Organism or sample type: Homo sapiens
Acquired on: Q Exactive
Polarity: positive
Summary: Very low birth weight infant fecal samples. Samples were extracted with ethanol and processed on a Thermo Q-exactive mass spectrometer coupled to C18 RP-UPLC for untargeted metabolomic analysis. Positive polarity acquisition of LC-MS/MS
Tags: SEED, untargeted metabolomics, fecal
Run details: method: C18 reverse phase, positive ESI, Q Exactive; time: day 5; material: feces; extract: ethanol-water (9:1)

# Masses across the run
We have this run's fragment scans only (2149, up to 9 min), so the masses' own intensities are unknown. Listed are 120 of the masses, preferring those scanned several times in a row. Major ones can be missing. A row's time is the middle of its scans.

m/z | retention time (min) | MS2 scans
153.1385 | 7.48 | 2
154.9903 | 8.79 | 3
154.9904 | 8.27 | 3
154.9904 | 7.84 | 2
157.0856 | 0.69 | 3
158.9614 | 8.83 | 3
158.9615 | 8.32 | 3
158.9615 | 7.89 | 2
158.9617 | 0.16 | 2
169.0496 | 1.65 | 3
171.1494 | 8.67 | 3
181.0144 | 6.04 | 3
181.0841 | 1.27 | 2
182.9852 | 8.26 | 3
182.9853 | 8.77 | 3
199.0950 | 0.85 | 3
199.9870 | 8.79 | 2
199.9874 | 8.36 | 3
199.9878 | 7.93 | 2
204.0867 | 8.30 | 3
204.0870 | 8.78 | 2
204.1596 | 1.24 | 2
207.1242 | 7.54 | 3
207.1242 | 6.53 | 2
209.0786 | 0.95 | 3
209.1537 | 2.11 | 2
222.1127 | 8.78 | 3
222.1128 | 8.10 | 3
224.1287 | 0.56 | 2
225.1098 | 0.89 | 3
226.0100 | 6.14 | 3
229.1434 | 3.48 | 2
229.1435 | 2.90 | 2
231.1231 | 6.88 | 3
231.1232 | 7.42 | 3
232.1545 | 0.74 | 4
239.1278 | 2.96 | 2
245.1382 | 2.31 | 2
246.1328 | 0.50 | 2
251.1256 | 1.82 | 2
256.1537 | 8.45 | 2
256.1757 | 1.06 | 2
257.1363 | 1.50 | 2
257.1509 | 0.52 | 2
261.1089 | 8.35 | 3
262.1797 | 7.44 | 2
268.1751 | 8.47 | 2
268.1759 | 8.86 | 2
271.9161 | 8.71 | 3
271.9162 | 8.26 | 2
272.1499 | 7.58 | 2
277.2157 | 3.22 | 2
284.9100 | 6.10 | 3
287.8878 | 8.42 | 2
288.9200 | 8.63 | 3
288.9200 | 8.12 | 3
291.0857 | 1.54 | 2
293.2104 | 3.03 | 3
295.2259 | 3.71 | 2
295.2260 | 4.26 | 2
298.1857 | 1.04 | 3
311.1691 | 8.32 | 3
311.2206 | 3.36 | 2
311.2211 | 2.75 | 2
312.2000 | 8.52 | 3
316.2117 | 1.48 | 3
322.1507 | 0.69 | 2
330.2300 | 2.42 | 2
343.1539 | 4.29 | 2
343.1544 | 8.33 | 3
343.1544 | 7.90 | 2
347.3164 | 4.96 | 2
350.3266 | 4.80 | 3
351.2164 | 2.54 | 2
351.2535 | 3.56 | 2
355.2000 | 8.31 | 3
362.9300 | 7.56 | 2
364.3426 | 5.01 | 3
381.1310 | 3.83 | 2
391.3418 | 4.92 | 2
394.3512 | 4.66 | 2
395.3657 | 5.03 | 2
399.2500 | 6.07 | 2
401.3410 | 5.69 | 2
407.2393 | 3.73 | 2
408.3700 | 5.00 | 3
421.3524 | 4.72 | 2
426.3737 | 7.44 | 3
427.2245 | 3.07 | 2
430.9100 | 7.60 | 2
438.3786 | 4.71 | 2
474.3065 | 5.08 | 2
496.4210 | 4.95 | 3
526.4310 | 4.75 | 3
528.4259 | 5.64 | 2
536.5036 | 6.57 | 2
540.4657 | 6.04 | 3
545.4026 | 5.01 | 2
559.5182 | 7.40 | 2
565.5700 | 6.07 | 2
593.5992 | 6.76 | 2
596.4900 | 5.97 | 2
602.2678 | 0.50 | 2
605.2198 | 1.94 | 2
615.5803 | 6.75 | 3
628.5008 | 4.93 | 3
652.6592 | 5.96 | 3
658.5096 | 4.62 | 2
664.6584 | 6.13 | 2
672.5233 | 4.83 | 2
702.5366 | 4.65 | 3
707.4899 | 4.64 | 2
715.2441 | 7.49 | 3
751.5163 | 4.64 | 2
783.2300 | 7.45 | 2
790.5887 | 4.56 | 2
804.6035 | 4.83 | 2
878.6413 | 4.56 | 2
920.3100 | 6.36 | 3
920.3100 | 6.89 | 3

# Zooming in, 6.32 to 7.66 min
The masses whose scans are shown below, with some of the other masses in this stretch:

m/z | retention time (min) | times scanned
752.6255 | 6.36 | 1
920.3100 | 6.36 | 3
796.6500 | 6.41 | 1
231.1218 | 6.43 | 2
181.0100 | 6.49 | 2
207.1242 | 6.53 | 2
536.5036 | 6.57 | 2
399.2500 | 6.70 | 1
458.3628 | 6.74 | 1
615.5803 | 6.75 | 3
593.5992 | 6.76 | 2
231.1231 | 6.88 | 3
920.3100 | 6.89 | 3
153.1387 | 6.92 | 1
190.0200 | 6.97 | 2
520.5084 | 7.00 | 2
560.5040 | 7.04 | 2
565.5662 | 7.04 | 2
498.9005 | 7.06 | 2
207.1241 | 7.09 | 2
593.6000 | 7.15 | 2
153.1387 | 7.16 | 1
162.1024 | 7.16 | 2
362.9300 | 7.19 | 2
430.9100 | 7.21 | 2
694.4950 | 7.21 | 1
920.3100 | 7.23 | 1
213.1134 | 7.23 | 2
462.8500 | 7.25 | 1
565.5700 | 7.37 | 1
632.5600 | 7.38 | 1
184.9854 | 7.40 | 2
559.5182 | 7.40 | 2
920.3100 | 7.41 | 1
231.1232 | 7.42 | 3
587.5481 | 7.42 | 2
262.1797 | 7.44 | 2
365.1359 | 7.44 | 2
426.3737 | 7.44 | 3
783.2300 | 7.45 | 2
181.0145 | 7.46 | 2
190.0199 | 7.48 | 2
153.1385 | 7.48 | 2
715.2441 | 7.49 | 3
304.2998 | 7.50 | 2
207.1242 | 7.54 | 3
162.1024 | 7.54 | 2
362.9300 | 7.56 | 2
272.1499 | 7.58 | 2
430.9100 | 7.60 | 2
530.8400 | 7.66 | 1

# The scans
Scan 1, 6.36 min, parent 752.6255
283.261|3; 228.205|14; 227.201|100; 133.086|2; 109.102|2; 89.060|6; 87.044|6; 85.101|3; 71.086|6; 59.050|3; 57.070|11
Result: Likely CCCCCCCCCCCCCOCCOCCOCCOCCOCCOCCOCCOCCOC(=O)CCCCCCCCCCC or a close isomer (C41H82O10, [M+NH4]+). Estimated probability 0.77.
Annotated peaks: 227.201: C14H27O2+; 87.044: C4H7O2+; 71.086: C5H11+; 57.070: C4H9+

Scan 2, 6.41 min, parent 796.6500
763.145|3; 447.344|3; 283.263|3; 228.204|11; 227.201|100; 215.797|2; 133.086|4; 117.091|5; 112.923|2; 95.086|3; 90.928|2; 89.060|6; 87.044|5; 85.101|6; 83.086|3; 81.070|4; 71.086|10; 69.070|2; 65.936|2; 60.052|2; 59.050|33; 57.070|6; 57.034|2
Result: Likely CCCCCCCCCCCCCOCCOCCOCCOCCOCCOCCOCCOCCOCCOC(=O)CCCCCCCCCCC or a close isomer (C43H86O11, [M+NH4]+). Estimated probability 0.71.
Annotated peaks: 227.201: C14H27O2+; 117.091: C6H13O2+; 87.044: C4H7O2+; 85.101: C6H13+; 81.070: C6H9+; 71.086: C5H11+; 59.050: C3H7O+; 57.070: C4H9+

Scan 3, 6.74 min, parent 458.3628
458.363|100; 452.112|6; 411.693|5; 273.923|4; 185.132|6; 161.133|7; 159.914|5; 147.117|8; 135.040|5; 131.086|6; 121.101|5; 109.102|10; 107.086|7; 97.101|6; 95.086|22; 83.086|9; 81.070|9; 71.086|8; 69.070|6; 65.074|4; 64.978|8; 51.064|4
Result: Best ion formula, uncertain: C29H48NO3+. Estimated probability 0.79.
Annotated peaks: 458.363: C29H48NO3+ (precursor); 185.132: C14H17+; 161.133: C12H17+; 147.117: C11H15+; 131.086: C10H11+; 121.101: C9H13+; 109.102: C8H13+; 107.086: C8H11+; 97.101: C7H13+; 95.086: C7H11+; 83.086: C6H11+; 81.070: C6H9+; 71.086: C5H11+; 69.070: C5H9+

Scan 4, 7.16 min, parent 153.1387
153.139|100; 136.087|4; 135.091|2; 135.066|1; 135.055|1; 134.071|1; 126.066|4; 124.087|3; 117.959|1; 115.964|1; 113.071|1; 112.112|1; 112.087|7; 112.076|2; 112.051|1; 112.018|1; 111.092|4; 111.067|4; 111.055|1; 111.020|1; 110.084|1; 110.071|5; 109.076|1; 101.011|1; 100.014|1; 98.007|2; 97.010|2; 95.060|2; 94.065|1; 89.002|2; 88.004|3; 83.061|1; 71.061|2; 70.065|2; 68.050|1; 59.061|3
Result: Best ion formula, uncertain: C9H17N2+. A better scan would help confirm this.

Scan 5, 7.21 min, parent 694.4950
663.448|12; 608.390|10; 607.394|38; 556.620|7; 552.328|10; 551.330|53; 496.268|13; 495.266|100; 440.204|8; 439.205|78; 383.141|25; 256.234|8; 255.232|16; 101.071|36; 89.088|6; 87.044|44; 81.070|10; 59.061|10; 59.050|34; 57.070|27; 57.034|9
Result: Fragments with one fitting formula: 101.071 C4H9N2O+, 87.044 C4H7O2+, 81.070 C6H9+, 59.061 C2H7N2+, 59.050 C3H7O+, 57.070 C4H9+, 57.034 C3H5O+.

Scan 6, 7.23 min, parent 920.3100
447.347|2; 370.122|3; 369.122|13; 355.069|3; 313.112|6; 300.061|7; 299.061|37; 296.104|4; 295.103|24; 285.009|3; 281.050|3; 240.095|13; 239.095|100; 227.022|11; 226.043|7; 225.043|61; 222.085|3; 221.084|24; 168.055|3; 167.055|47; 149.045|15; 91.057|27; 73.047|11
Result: Likely siloxane background ion. Estimated probability 0.95.

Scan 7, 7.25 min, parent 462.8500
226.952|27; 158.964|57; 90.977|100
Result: Likely salt cluster ion: C4H8O10Cl2Na6K+. Estimated probability 0.87.

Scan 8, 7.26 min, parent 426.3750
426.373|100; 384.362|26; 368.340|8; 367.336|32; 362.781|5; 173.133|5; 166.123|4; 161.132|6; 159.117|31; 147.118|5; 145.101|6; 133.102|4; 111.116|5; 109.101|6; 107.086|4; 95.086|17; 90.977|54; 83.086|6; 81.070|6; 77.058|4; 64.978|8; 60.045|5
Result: Best ion formula, uncertain: C29H48NO+. A better scan would help confirm this. Estimated probability 0.72.
Annotated peaks: 426.373: C29H48NO+ (precursor); 384.362: C27H46N+ (C2H2O lost); 367.336: C27H43+ (C2H5NO lost); 173.133: C13H17+; 166.123: C10H16NO+; 161.132: C12H17+; 159.117: C12H15+; 147.118: C11H15+; 145.101: C11H13+; 133.102: C10H13+; 111.116: C8H15+; 109.101: C8H13+; 107.086: C8H11+; 95.086: C7H11+; 83.086: C6H11+; 81.070: C6H9+; 60.045: C2H6NO+

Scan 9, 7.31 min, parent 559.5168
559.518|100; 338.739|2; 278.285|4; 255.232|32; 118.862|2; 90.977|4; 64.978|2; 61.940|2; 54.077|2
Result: Tentatively N-[2-(hexadecanoylamino)ethyl]hexadecanamide, CCCCCCCCCCCCCCCC(=O)NCCNC(=O)CCCCCCCCCCCCCCC or a related isomer (C34H68N2O2, [M+Na]+). Another ion of the same compound would help confirm this. Estimated probability 0.62.
Annotated peaks: 559.518: C34H68N2NaO2+ (precursor); 278.285: C19H36N+; 255.232: C16H31O2+

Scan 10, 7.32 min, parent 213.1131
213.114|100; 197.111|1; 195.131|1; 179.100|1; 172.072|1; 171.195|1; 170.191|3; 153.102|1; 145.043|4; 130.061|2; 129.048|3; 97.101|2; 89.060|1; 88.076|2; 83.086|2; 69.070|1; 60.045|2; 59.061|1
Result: Best ion formula, uncertain: C12H13N4+. Another ion of the same compound would help confirm this.

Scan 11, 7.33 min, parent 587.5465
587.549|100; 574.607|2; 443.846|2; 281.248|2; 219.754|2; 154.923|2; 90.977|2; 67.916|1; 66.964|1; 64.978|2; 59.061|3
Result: Likely inorganic or metal-containing ion. A better scan would help confirm this. Estimated probability 0.78.

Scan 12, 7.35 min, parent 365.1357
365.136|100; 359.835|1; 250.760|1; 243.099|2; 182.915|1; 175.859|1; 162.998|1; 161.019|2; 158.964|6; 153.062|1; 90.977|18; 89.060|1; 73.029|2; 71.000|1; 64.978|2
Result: Composition C20H22NaO5+; not identified further. Another ion of the same compound would help confirm this.

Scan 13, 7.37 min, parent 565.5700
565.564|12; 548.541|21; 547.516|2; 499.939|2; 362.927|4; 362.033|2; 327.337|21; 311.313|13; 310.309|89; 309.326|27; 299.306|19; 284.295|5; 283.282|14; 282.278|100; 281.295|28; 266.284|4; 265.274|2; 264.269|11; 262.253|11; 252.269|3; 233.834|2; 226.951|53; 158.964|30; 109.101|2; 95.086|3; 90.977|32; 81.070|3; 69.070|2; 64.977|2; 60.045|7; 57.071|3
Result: Tentatively N-[2-(hexadecanoylamino)ethyl]octadecanamide, CCCCCCCCCCCCCCCCCC(=O)NCCNC(=O)CCCCCCCCCCCCCCC or a related isomer (C36H72N2O2, [M+H]+). Estimated probability 0.70.
Annotated peaks: 565.564: C36H73N2O2+ (precursor); 548.541: C36H70NO2+ (NH3 lost); 327.337: C20H43N2O+; 310.309: C20H40NO+; 309.326: C20H41N2+; 299.306: C18H39N2O+; 284.295: C18H38NO+; 282.278: C18H36NO+; 281.295: C18H37N2+; 264.269: C18H34N+; 262.253: C18H32N+; 60.045: C2H6NO+

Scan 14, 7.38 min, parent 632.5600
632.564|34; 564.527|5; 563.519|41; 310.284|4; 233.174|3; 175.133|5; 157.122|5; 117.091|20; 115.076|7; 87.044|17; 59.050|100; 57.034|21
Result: Best ion formula, uncertain: C38H75NNaO4+. Another ion of the same compound would help confirm this. Estimated probability 0.54.
Annotated peaks: 632.564: C38H75NNaO4+ (precursor); 175.133: C9H19O3+; 157.122: C9H17O2+; 117.091: C6H13O2+; 115.076: C6H11O2+; 87.044: C4H7O2+; 59.050: C3H7O+; 57.034: C3H5O+

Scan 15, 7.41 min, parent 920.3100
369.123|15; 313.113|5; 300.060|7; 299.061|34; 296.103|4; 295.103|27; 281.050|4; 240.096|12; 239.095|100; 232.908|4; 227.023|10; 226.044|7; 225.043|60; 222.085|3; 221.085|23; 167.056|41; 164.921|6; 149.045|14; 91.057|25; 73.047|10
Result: Likely siloxane background ion. Estimated probability 0.95.

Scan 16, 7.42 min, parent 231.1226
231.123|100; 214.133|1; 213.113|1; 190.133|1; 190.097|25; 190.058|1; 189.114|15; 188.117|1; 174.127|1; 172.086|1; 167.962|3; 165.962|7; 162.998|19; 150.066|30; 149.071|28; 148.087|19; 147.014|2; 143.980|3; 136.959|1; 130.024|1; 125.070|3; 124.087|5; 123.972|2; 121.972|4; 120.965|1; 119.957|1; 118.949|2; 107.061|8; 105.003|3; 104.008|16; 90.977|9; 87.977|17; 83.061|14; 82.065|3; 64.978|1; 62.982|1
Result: Best ion formula, uncertain: C12H15N4O+. A better scan would help confirm this. Estimated probability 0.69.
Annotated peaks: 231.123: C12H15N4O+ (precursor); 190.097: C10H12N3O+ (C2H3N lost); 189.114: C10H13N4+ (C2H2O lost); 188.117: C11H14N3+ (HNCO lost); 172.086: C10H10N3+ (C2H5NO lost); 150.066: C7H8N3O+ (C5H7N lost); 149.071: C8H9N2O+ (C4H6N2 lost); 148.087: C8H10N3+ (C4H5NO lost); 125.070: C6H9N2O+ (C6H6N2 lost); 124.087: C6H10N3+ (C6H5NO lost); 107.061: C6H7N2+ (C6H8N2O lost); 83.061: C4H7N2+ (C8H8N2O lost); 82.065: C5H8N+ (C7H7N3O lost)

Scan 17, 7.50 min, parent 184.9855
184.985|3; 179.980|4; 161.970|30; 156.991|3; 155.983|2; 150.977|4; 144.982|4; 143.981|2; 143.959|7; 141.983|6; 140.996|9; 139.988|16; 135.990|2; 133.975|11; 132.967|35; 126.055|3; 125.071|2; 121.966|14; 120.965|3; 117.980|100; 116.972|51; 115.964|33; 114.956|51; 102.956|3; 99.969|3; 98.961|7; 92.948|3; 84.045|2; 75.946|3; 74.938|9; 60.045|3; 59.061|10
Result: Likely inorganic or metal-containing ion. Estimated probability 0.80.

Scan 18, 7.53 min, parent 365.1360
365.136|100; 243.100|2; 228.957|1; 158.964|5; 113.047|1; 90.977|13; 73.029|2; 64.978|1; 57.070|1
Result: Best ion formula, uncertain: C20H22NaO5+. Another ion of the same compound would help confirm this.

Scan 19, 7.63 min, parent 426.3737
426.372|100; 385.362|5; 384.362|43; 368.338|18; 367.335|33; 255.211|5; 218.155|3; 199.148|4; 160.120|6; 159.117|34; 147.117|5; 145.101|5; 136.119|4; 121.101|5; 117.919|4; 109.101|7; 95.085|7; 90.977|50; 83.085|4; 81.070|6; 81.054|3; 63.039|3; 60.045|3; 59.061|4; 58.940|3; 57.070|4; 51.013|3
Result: Best ion formula, uncertain: C29H48NO+. A better scan would help confirm this. Estimated probability 0.75.
Annotated peaks: 426.372: C29H48NO+ (precursor); 384.362: C27H46N+ (C2H2O lost); 367.335: C27H43+ (C2H5NO lost); 255.211: C19H27+ (C10H21NO lost); 218.155: C14H20NO+; 199.148: C15H19+; 159.117: C12H15+; 147.117: C11H15+; 145.101: C11H13+; 121.101: C9H13+; 109.101: C8H13+; 95.085: C7H11+; 83.085: C6H11+; 81.070: C6H9+; 60.045: C2H6NO+; 57.070: C4H9+

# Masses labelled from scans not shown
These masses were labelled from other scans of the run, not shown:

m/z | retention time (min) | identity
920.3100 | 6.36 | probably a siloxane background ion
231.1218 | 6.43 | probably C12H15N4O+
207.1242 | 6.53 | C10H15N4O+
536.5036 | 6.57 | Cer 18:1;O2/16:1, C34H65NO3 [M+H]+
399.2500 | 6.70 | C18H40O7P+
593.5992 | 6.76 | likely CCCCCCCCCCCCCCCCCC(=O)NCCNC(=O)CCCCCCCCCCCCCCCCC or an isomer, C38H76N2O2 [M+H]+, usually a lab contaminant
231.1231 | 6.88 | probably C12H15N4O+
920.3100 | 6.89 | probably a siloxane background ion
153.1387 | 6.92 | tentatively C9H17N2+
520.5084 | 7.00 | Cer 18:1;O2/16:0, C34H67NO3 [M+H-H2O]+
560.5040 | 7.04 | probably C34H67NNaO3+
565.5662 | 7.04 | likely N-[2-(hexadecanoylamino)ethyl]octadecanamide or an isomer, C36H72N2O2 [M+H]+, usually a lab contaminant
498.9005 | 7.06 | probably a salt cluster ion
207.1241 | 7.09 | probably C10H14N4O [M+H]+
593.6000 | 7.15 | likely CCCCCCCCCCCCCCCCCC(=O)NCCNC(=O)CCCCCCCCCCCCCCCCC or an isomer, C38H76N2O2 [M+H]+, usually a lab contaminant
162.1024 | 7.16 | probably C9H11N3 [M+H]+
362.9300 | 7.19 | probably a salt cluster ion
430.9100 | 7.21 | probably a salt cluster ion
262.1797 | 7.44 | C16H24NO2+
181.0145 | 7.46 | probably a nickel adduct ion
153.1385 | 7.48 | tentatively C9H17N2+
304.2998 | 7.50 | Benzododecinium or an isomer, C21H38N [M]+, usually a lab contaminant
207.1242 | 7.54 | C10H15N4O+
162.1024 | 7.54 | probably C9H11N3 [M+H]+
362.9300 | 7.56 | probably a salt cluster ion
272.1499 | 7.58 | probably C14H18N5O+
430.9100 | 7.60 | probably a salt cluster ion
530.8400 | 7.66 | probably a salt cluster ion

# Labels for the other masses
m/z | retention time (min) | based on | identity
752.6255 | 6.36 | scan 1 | likely CCCCCCCCCCCCCOCCOCCOCCOCCOCCOCCOCCOCCOC(=O)CCCCCCCCCCC or an isomer, C41H82O10 [M+NH4]+, usually a lab contaminant
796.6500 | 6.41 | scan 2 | likely CCCCCCCCCCCCCOCCOCCOCCOCCOCCOCCOCCOCCOCCOC(=O)CCCCCCCCCCC or an isomer, C43H86O11 [M+NH4]+, usually a lab contaminant
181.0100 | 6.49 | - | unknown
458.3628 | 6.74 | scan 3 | tentatively C29H48NO3+
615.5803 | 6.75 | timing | probably [M+Na]+ of the molecule that gives 593.5992 (C38H76N2O2), usually a lab contaminant
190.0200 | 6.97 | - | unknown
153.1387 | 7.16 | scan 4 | tentatively C9H17N2+
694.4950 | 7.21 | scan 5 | unknown
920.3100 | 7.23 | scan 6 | probably a siloxane background ion
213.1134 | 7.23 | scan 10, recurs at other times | tentatively C12H13N4+ (perhaps background, or a peak's tail)
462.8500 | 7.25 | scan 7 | probably a salt cluster ion
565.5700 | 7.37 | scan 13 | tentatively N-[2-(hexadecanoylamino)ethyl]octadecanamide or an isomer, C36H72N2O2 [M+H]+, usually a lab contaminant
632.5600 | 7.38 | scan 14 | tentatively C38H75NNaO4+
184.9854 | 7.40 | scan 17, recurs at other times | probably an inorganic or metal-containing ion (perhaps background, or a peak's tail)
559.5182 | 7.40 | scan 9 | tentatively N-[2-(hexadecanoylamino)ethyl]hexadecanamide or an isomer, C34H68N2O2 [M+Na]+, usually a lab contaminant
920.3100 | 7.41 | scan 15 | probably a siloxane background ion
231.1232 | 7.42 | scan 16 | tentatively C12H15N4O+
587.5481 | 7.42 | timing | probably [M+Na]+ of the molecule that gives 565.5700 (tentatively N-[2-(hexadecanoylamino)ethyl]octadecanamide or an isomer), usually a lab contaminant
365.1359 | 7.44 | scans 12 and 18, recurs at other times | probably C20H22NaO5+ (perhaps background, or a peak's tail)
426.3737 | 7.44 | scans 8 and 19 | tentatively C29H48NO+
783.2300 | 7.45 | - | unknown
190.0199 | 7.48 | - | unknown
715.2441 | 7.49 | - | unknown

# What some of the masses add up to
- At 6.76 min, 2 masses probably come from one molecule, likely CCCCCCCCCCCCCCCCCC(=O)NCCNC(=O)CCCCCCCCCCCCCCCCC or an isomer (C38H76N2O2), usually a lab contaminant: 593.5992 [M+H]+ and 615.5803 [M+Na]+.
- At 7.37 min, 2 masses probably come from one molecule, tentatively N-[2-(hexadecanoylamino)ethyl]octadecanamide or an isomer (C36H72N2O2), usually a lab contaminant: 565.5700 [M+H]+ and 587.5481 [M+Na]+.